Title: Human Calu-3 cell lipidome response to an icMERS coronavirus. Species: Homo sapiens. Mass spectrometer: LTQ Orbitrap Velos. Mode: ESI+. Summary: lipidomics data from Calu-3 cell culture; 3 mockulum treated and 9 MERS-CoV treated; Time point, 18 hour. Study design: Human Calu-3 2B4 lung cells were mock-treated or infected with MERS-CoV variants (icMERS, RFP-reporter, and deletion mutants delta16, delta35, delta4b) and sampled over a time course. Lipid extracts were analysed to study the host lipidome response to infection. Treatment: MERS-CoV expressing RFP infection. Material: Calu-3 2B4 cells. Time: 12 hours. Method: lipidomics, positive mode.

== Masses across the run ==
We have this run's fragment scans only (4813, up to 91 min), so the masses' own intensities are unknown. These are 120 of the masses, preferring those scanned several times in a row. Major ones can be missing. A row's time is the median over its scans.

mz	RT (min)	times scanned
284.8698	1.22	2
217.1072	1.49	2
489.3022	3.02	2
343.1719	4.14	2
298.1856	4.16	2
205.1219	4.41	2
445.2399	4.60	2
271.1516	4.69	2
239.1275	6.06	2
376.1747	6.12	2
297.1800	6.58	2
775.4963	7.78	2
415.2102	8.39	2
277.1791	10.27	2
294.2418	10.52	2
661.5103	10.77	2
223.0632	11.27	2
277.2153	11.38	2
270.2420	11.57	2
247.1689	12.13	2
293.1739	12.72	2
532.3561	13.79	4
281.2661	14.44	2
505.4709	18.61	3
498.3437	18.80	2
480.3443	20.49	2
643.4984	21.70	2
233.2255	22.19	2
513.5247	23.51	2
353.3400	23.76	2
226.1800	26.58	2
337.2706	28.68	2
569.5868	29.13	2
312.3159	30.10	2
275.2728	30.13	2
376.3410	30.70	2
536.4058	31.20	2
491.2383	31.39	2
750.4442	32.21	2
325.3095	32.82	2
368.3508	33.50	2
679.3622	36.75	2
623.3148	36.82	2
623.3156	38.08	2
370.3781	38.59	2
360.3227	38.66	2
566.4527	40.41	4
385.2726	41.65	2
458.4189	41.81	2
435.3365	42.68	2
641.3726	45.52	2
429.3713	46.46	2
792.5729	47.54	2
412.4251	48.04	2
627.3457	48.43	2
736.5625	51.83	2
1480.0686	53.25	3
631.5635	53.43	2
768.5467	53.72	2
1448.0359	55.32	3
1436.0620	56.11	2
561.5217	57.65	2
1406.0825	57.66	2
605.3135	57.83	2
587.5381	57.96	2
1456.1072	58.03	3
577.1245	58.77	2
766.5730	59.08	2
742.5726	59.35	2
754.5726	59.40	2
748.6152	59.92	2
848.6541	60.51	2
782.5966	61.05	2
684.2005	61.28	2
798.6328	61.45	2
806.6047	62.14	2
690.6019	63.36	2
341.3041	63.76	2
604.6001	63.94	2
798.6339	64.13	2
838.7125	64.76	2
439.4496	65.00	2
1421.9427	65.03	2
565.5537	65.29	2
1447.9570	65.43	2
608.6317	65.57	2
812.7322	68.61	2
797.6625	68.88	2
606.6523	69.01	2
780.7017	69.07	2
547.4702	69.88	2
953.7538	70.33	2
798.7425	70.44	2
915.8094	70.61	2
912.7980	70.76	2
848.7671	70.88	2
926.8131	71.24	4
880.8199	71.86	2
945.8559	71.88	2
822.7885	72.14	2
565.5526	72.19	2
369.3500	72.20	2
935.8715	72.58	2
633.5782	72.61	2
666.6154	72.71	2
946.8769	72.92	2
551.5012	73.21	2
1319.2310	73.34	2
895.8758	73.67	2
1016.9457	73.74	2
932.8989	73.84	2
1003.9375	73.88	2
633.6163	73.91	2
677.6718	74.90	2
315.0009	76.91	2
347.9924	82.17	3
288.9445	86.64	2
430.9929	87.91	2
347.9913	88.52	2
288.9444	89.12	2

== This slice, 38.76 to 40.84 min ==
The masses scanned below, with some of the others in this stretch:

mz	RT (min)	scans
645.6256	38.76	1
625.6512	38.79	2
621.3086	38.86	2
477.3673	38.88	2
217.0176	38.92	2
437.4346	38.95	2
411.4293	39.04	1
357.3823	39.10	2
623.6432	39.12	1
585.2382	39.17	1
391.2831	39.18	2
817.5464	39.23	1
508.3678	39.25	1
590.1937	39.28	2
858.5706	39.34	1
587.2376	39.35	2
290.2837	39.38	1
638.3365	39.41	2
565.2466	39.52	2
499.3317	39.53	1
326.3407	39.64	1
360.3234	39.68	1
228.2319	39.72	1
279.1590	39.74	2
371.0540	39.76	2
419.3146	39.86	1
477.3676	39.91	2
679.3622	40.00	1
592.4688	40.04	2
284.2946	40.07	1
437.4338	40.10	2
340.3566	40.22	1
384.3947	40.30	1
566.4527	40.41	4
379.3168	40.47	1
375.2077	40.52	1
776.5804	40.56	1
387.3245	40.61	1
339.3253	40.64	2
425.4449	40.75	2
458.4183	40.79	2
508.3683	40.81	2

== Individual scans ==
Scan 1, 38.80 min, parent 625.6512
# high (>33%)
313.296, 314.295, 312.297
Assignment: Tentative composition C40H83N2O2+. The selected precursor is its M+2 isotope peak.

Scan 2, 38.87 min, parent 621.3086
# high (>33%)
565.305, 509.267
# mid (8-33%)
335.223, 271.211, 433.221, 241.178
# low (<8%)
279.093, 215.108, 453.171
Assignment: The ion is C33H51O7P2+. This scan alone may not settle the call. Much of the strong signal is not assigned to this ion.

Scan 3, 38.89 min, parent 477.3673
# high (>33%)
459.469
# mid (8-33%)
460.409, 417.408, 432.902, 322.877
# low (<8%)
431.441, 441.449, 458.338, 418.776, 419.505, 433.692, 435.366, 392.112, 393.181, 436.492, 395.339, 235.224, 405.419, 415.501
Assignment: Tentative composition C28H49N2O4+. This scan alone may not settle the call. Much of the strong signal is not assigned to this ion.

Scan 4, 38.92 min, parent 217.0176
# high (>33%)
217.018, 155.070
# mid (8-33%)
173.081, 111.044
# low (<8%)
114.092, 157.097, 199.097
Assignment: Unassigned.

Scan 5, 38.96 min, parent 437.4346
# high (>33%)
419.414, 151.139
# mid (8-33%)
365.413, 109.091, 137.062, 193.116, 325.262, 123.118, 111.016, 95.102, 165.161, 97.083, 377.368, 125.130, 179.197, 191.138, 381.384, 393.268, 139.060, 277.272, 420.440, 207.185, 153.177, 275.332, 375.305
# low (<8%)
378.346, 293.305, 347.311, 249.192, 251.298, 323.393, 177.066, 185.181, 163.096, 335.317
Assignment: The ion is C29H57O2+. This scan alone may not settle the call. Much of the strong signal is not assigned to this ion.

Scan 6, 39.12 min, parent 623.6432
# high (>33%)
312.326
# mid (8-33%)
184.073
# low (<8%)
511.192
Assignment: Tentative composition C40H83N2O2+. This scan alone may not settle the call.
Fragment ions: 312.326: C20H42NO+

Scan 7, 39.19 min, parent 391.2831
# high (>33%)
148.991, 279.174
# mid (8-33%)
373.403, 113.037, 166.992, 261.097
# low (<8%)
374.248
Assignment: Tentative composition C24H39O4+. This scan alone may not settle the call. Much of the strong signal is not assigned to this ion.

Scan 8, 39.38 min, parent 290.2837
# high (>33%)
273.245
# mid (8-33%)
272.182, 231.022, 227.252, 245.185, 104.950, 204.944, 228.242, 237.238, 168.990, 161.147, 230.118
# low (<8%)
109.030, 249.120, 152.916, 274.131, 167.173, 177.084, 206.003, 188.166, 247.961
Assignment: Tentative composition C20H36N+.

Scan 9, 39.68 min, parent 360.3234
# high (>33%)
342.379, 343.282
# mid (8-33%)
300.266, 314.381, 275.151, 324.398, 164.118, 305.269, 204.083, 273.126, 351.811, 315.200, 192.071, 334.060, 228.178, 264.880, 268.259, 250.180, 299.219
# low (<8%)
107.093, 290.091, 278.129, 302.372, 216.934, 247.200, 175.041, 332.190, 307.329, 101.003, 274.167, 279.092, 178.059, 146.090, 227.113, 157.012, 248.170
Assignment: Tentative composition C22H43NNaO+. This ion alone may not settle the call.

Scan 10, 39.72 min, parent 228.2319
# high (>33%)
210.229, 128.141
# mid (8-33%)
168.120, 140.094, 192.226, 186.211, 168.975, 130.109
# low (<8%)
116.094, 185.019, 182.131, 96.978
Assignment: Tentative composition C14H30NO+. This scan alone may not settle the call. Much of the strong signal is not assigned to this ion.

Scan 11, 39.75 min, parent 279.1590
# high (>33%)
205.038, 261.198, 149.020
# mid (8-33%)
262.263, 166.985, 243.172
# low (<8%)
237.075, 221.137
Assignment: The ion is C16H23O4+. This scan alone may not settle the call. Much of the strong signal is not assigned to this ion.

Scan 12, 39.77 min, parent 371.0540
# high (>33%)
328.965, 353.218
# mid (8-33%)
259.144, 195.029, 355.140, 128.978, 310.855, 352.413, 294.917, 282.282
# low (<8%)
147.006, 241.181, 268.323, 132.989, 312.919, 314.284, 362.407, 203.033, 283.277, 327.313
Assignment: Likely metal adduct ion. This scan alone may not settle the call.

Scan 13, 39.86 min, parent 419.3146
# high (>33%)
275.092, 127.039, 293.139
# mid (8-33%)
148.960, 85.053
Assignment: Tentative composition C26H43O4+. Much of the strong signal is not assigned to this ion.

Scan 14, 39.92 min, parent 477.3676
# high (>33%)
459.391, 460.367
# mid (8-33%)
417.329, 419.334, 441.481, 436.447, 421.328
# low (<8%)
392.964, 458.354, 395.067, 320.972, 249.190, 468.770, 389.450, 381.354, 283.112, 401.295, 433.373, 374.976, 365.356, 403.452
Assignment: Tentative composition C28H49N2O4+. This scan alone may not settle the call.

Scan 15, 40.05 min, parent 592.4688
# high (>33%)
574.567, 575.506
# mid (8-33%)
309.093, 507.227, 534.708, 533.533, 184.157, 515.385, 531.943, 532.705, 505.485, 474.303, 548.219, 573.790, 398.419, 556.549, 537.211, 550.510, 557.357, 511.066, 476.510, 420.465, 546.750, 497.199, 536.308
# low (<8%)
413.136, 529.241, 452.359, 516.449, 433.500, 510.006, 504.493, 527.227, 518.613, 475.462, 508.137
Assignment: The ion is C32H67NO6P+. This scan alone may not settle the call. Much of the strong signal is not assigned to this ion.

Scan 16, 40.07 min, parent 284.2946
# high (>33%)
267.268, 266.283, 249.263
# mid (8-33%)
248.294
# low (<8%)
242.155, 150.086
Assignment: Tentative composition C18H38NO+. This scan alone may not settle the call.

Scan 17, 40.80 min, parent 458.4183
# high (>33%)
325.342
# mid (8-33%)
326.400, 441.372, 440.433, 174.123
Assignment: The ion is C27H56NO4+. This scan alone may not settle the call. Much of the strong signal is not assigned to this ion.

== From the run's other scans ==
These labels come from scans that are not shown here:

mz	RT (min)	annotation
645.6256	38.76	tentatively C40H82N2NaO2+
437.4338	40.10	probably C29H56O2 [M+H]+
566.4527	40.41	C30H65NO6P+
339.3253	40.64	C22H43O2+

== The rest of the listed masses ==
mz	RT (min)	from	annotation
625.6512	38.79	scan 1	perhaps an isotope peak of C40H83N2O2+
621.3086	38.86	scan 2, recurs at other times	probably C33H51O7P2+ (the spectrum may be mixed) (perhaps background, or a peak's tail)
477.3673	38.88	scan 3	tentatively C28H49N2O4+ (the spectrum may be mixed)
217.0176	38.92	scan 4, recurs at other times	unlabelled (perhaps background, or a peak's tail)
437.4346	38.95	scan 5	probably C29H57O2+ (the spectrum may be mixed)
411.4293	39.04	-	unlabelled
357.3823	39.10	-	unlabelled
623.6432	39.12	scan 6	tentatively C40H83N2O2+
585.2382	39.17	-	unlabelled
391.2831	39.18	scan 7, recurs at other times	tentatively C24H39O4+ (the spectrum may be mixed) (perhaps background, or a peak's tail)
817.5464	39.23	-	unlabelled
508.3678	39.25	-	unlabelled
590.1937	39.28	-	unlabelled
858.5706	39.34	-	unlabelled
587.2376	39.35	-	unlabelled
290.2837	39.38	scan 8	tentatively C20H36N+
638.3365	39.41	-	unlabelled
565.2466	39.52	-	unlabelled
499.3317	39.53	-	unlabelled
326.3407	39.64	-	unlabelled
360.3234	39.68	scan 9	tentatively C22H43NNaO+
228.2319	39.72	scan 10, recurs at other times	tentatively C14H30NO+ (the spectrum may be mixed) (perhaps background, or a peak's tail)
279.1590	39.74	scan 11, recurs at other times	probably C16H23O4+ (the spectrum may be mixed) (perhaps background, or a peak's tail)
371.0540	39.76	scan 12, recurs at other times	probably a metal adduct ion (perhaps background, or a peak's tail)
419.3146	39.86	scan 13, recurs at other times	tentatively C26H43O4+ (the spectrum may be mixed) (perhaps background, or a peak's tail)
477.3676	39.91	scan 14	tentatively C28H49N2O4+
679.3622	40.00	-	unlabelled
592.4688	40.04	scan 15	probably C32H67NO6P+ (the spectrum may be mixed)
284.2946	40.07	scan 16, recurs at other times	tentatively C18H38NO+ (perhaps background, or a peak's tail)
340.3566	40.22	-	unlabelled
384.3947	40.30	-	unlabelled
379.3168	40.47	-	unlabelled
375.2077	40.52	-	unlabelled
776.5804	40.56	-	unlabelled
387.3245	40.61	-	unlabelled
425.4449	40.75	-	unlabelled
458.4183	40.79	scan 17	probably C27H56NO4+ (the spectrum may be mixed)
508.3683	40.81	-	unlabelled